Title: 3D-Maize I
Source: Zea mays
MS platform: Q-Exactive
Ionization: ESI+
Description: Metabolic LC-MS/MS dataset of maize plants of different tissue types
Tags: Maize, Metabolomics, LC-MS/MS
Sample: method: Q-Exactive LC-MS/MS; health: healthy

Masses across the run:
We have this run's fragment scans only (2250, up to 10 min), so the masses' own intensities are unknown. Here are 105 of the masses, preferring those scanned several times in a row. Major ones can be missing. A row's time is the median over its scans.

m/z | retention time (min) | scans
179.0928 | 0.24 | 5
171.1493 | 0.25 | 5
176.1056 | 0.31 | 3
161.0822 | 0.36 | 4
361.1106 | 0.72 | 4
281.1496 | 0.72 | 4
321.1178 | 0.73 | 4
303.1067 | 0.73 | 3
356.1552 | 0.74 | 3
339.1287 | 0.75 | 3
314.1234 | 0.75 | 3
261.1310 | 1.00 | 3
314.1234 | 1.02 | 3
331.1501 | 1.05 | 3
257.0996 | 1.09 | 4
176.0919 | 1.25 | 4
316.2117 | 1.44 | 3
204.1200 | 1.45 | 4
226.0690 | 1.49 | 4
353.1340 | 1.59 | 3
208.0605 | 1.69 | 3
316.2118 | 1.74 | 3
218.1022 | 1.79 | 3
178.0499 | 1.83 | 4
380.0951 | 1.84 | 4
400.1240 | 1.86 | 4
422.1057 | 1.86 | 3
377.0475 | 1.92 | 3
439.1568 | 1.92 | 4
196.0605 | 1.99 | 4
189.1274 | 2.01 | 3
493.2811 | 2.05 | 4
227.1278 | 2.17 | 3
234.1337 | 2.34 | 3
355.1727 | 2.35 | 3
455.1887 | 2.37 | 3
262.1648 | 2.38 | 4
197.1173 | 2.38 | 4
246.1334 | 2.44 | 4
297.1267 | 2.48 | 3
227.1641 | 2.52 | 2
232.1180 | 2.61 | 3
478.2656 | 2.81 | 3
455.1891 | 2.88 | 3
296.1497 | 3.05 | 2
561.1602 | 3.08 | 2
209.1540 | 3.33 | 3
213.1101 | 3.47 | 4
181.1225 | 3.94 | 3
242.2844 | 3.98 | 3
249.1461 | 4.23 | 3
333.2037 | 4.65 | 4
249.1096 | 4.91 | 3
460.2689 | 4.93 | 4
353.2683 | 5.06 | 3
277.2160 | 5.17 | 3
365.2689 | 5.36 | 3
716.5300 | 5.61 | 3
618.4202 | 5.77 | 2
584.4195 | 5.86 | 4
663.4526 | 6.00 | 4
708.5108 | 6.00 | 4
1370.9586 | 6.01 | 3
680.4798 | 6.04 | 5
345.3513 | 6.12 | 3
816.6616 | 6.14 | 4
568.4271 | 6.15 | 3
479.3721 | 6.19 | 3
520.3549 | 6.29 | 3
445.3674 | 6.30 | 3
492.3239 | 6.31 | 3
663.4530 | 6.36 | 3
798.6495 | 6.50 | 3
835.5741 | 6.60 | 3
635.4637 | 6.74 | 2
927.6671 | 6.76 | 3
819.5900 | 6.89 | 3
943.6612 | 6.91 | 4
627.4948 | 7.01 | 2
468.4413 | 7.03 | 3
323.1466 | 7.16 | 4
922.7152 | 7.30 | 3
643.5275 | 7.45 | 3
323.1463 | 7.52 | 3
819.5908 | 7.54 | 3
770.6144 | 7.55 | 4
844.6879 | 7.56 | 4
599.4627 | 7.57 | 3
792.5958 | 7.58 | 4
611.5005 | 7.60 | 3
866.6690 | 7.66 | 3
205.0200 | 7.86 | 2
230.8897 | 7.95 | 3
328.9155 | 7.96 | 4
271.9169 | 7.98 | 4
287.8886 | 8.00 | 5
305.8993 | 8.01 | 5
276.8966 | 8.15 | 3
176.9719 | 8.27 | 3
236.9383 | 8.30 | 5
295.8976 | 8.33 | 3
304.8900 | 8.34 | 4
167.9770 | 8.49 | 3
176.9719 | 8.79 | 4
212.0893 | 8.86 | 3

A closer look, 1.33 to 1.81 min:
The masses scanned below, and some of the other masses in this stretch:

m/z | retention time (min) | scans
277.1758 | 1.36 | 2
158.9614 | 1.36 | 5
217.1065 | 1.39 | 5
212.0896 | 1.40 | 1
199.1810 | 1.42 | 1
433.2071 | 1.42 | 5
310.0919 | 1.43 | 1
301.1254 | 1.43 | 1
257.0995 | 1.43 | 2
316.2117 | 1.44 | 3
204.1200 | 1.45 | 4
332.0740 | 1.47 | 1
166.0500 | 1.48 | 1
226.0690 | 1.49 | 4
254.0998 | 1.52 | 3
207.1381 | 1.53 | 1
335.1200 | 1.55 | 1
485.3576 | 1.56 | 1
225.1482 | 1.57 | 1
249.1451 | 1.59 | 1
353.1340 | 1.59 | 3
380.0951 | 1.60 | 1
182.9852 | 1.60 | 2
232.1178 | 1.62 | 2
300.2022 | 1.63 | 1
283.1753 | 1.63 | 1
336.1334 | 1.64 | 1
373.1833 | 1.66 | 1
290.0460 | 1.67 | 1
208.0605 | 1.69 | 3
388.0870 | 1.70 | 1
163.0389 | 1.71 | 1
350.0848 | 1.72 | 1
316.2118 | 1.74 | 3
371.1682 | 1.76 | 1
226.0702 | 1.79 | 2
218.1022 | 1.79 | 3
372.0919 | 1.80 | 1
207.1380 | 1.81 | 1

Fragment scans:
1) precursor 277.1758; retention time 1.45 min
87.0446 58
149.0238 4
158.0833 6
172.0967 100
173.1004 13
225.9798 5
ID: Tentative composition C12H25N2O5+. Confidence 0.90.
Peak assignments: 172.0967 C8H14NO3+ | 149.0238 C8H5O3+ | 87.0446 C4H7O2+

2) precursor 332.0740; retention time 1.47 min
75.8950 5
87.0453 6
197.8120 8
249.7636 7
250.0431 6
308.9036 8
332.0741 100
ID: Composition C14H15NNaO7+; not identified further. This ion alone may not settle the call.

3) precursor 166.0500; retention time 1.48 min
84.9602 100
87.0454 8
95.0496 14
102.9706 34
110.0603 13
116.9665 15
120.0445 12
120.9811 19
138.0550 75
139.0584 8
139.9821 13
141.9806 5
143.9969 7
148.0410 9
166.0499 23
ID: Composition C8H8NO3+; not identified further. A better scan would help confirm this. Some main peaks are unassigned, so the spectrum may be mixed.

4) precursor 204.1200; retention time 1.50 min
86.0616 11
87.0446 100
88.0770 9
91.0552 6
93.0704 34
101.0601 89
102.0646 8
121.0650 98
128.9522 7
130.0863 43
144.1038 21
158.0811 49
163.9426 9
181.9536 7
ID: Not annotated.

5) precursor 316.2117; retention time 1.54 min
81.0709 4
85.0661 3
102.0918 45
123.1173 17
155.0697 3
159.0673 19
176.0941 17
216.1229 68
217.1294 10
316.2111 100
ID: Tentatively COC(=O)CCC(=O)OCCN1C(C)(C)CC(O)CC1(C)C or a related isomer (C16H29NO5, [M+H]+). A better scan would help confirm this. Confidence 0.52.
Chance of each structure for C16H29NO5 [M+H]+: COC(=O)CCC(=O)OCCN1C(C)(C)CC(O)CC1(C)C 0.29 | C=C(CC(=O)OC)OOCCN1C(C)(C)CC(O)CC1(C)C 0.06 | COC(=O)CCC(=O)OCCN1C(C)(C)CCC(O)C1(C)C 0.04 | COC(=O)CCC(=O)OC1CC(C)(C)N(CCO)C(C)(C)C1 (in silico) 0.03 | something else 0.58
Peak assignments: 316.2111 precursor | 216.1229 C10H18NO4+ | 102.0918 C5H12NO+ | 81.0709 C6H9+

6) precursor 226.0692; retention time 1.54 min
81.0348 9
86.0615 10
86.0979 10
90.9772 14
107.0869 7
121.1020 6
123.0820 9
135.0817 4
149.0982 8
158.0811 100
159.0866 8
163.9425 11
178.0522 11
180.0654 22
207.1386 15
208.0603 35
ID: Mass differences fit H2O to 208.0603, CH2O2 to 180.0654.

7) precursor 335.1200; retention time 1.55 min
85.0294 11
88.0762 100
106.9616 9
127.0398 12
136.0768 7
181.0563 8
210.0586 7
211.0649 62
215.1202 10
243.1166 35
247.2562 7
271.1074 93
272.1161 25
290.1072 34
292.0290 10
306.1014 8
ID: Low-mass fragments fit 136.0768 C8H10NO+, 127.0398 C6H7O3+, 88.0762 C4H10NO+.

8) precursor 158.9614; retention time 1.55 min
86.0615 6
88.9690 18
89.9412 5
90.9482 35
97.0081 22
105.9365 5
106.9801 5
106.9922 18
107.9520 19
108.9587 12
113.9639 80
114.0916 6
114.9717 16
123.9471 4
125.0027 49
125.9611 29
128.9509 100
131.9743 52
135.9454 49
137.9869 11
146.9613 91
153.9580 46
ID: Reads as salt cluster ion. Confidence 0.80.

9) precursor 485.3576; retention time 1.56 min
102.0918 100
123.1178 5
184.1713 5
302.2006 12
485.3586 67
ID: Tentative composition C26H49N2O6+. A better scan would help confirm this. Confidence 0.64.
Chance of each structure for C26H48N2O6 [M+H]+: CC1(C)CC(OC(=O)CCC(=O)OC2CC(C)(C)N(CCO)C(C)(C)C2)CC(C)(C)N1CCO 0.27 | CCON1C(C)(C)CC(OC(=O)CCC(=O)OC2CC(C)(C)N(OCC)C(C)(C)C2)CC1(C)C 0.03 | something else 0.70
Peak assignments: 485.3586 precursor | 102.0918 C5H12NO+

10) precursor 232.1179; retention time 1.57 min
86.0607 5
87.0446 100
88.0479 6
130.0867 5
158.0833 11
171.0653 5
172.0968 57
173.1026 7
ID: Tentatively 2-[acetyl(2-acetyloxyethyl)amino]ethyl acetate, CC(=O)OCCN(CCOC(C)=O)C(C)=O (C10H17NO5, [M+H]+). Confidence 0.52. Class: Carboxylic acids and derivatives.
Chance of each structure for C10H17NO5 [M+H]+: 2-[acetyl(2-acetyloxyethyl)amino]ethyl acetate, CC(=O)OCCN(CCOC(C)=O)C(C)=O 0.52 | something else 0.48
Peak assignments: 172.0968 C8H14NO3+ loss of C2H4O2 | 171.0653 C8H11O4+ loss of C2H7NO | 130.0867 C6H12NO2+ | 87.0446 C4H7O2+ | 86.0607 C4H8NO+

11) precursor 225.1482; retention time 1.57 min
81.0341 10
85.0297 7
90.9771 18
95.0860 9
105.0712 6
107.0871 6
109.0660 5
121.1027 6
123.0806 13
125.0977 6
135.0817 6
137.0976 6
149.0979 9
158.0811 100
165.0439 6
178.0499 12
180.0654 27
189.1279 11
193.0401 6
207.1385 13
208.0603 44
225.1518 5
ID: Ion C13H21O3+, likely [M+H]+ of C13H20O3; structure open. Some main peaks are unassigned, so the spectrum may be mixed.

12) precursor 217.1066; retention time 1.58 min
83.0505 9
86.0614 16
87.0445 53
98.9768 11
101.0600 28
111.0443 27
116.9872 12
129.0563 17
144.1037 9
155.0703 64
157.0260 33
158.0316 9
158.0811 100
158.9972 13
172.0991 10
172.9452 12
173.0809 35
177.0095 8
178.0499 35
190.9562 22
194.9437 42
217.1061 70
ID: Low-mass fragments fit 111.0443 C6H7O2+, 101.0600 C5H9O2+, 87.0445 C4H7O2+.

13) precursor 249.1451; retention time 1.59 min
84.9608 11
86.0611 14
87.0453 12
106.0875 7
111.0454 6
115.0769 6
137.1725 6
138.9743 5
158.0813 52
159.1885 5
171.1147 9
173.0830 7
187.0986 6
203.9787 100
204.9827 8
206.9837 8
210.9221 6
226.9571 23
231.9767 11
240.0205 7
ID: Elutes with scan 10, and the two masses fit one molecule, C10H17NO5, as [M+H]+ there and [M+NH4]+ here. That would make the ion C10H21N2O5+.

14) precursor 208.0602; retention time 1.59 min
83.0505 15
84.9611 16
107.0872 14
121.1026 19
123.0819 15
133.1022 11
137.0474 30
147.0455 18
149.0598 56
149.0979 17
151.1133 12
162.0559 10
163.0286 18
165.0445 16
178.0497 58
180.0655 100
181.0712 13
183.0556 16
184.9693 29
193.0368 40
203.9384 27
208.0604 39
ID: Tentative composition C10H10NO4+. Confidence 0.64.
Peak assignments: 208.0604 precursor | 193.0368 C9H7NO4+• | 180.0655 C9H10NO3+ loss of CO | 178.0497 C9H8NO3+ loss of CH2O | 162.0559 C9H8NO2+ loss of CH2O2 | 149.0598 C9H9O2+ loss of CHNO2 | 137.0474 C7H7NO2+•

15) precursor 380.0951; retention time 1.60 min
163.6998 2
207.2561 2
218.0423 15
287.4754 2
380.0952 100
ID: Ion C15H19NNaO9+, likely [M+Na]+ of C15H19NO9; structure open. A better scan would help confirm this. Confidence 0.89.
Chance of each structure for C15H19NO9 [M+Na]+: HMBOA + O-Hex, COc1ccc2c(c1)OC(OC1OC(CO)C(O)C(O)C1O)C(=O)N2 0.09 | cyclo-dopa 5-O-glucoside, O=C(O)C1Cc2cc(OC3OC(CO)C(O)C(O)C3O)c(O)cc2N1 0.03 | O=C(C=Cc1ccc(O)c(O)c1)NOC1OC(CO)C(O)C(O)C1O (in silico) 0.03 | something else 0.85
Peak assignments: 380.0952 precursor | 218.0423 C9H9NNaO4+

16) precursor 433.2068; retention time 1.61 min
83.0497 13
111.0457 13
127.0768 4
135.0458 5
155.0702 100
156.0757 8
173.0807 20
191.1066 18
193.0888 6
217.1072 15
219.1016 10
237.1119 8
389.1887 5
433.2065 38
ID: Tentatively 1,4,7,14,17,20-hexaoxacyclohexacosane-8,13,21,26-tetrone, O=C1CCCCC(=O)OCCOCCOC(=O)CCCCC(=O)OCCOCCO1 (C20H32O10, [M+H]+). Confidence 0.64. Class: Carboxylic acids and derivatives.
Chance of each structure for C20H32O10 [M+H]+: 1,4,7,14,17,20-hexaoxacyclohexacosane-8,13,21,26-tetrone, O=C1CCCCC(=O)OCCOCCOC(=O)CCCCC(=O)OCCOCCO1 0.64 | something else 0.36
Peak assignments: 433.2065 precursor | 237.1119 C13H17O4+ | 219.1016 C13H15O3+ | 217.1072 C10H17O5+ | 191.1066 C12H15O2+ | 173.0807 C8H13O4+ | 155.0702 C8H11O3+ | 83.0497 C5H7O+

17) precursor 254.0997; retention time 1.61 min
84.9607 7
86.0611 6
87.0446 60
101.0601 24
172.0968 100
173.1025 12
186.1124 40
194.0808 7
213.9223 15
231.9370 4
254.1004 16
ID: Tentatively 2-[acetyl(2-acetyloxyethyl)amino]ethyl acetate, CC(=O)OCCN(CCOC(C)=O)C(C)=O (C10H17NO5, [M+Na]+). Confidence 0.62.
Chance of each structure for C10H17NO5 [M+Na]+: 2-[acetyl(2-acetyloxyethyl)amino]ethyl acetate, CC(=O)OCCN(CCOC(C)=O)C(C)=O 0.62 | something else 0.38
Peak assignments: 254.1004 precursor | 194.0808 C10H12NO3+ | 186.1124 C9H16NO3+ loss of CHNaO2 | 172.0968 C8H14NO3+ loss of C2H3NaO2 | 101.0601 C5H9O2+ | 87.0446 C4H7O2+ | 86.0611 C4H8NO+

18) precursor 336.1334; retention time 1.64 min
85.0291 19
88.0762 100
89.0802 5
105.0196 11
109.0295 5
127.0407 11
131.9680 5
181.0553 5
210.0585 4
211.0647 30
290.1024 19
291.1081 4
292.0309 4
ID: Low-mass fragments fit 88.0762 C4H10NO+, 85.0291 C4H5O2+.

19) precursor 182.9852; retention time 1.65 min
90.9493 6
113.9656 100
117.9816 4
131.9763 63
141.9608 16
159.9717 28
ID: Reads as inorganic or metal-containing ion. Confidence 0.80.

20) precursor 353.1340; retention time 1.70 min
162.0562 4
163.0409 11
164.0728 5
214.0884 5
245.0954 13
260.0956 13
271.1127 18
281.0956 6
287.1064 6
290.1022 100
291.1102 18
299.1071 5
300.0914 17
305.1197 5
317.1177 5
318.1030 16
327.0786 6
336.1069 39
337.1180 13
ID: Composition C16H21N2O7+; not identified further. A better scan would help confirm this. Confidence 0.97.
Peak assignments: 337.1180 C16H19NO7+• | 291.1102 C15H17NO5+• | 290.1022 C15H16NO5+ loss of CH5NO2 | 162.0562 C9H8NO2+

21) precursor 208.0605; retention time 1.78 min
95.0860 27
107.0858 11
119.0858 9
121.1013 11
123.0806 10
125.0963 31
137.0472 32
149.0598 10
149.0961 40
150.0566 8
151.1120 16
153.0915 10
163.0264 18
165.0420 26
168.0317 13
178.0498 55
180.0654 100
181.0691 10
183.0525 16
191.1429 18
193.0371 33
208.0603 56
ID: Ion C10H10NO4+, likely [M+H]+ of C10H9NO4; structure open. Confidence 0.73.
Peak assignments: 208.0603 precursor | 193.0371 C9H7NO4+• | 183.0525 C8H9NO4+• | 180.0654 C9H10NO3+ loss of CO | 178.0498 C9H8NO3+ loss of CH2O | 165.0420 C8H7NO3+• | 163.0264 C8H5NO3+• | 149.0598 C9H9O2+ loss of CHNO2 | 137.0472 C7H7NO2+•

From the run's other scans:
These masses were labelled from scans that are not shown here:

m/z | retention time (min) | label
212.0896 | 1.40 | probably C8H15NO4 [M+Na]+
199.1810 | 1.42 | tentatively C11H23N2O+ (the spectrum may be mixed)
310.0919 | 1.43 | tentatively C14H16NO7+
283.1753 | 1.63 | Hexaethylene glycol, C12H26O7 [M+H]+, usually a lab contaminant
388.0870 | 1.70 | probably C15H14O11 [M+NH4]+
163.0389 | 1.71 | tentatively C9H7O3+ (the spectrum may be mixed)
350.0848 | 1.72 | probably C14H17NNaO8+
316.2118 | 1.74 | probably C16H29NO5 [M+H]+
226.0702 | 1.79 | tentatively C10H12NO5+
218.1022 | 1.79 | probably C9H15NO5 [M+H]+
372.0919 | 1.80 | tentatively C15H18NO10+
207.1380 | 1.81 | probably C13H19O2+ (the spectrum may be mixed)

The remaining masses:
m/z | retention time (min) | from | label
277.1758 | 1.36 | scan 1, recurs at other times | tentatively C12H25N2O5+ (perhaps background, or a peak's tail)
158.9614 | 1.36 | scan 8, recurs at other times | probably a salt cluster ion (perhaps background, or a peak's tail)
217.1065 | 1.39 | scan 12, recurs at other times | unlabelled (perhaps background, or a peak's tail)
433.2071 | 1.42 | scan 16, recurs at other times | tentatively 1,4,7,14,17,20-hexaoxacyclohexacosane-8,13,21,26-tetrone, C20H32O10 [M+H]+, usually a lab contaminant (perhaps background, or a peak's tail)
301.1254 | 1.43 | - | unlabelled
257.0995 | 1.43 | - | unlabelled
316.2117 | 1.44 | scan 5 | tentatively COC(=O)CCC(=O)OCCN1C(C)(C)CC(O)CC1(C)C or an isomer, C16H29NO5 [M+H]+, usually a lab contaminant
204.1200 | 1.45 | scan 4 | unlabelled
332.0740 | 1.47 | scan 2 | probably C14H15NNaO7+
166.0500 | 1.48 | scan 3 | probably C8H8NO3+ (the spectrum may be mixed)
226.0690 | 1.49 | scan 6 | unlabelled
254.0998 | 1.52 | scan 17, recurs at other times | tentatively 2-[acetyl(2-acetyloxyethyl)amino]ethyl acetate, C10H17NO5 [M+Na]+, usually a lab contaminant (perhaps background, or a peak's tail)
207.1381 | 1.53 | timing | probably [M+H-H2O]+ of the molecule that gives 225.1482 (C13H20O3)
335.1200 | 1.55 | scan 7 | unlabelled
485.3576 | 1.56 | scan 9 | tentatively C26H49N2O6+
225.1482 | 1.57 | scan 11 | probably C13H20O3 [M+H]+ (the spectrum may be mixed)
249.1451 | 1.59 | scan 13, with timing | probably [M+NH4]+ of the molecule that gives 232.1178 (C10H17NO5), usually a lab contaminant
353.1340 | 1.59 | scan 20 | probably C16H21N2O7+
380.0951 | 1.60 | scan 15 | probably C15H19NO9 [M+Na]+
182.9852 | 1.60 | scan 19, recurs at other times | probably an inorganic or metal-containing ion (perhaps background, or a peak's tail)
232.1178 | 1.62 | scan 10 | tentatively 2-[acetyl(2-acetyloxyethyl)amino]ethyl acetate, C10H17NO5 [M+H]+, usually a lab contaminant
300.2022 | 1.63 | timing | probably [M+NH4]+ of the molecule that gives 283.1753 (Hexaethylene glycol), usually a lab contaminant
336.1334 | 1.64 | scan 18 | unlabelled
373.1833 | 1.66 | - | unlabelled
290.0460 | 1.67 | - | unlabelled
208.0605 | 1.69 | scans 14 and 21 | probably C10H9NO4 [M+H]+
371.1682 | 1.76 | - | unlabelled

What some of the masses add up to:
- At 1.57 min, 2 masses probably come from one molecule, C13H20O3: 225.1482 [M+H]+ and 207.1381 [M+H-H2O]+.
- At 1.62 min, 2 masses probably come from one molecule, tentatively 2-[acetyl(2-acetyloxyethyl)amino]ethyl acetate (C10H17NO5), usually a lab contaminant: 232.1178 [M+H]+ and 249.1451 [M+NH4]+.
- At 1.63 min, 2 masses probably come from one molecule, Hexaethylene glycol (C12H26O7), usually a lab contaminant: 283.1753 [M+H]+ and 300.2022 [M+NH4]+.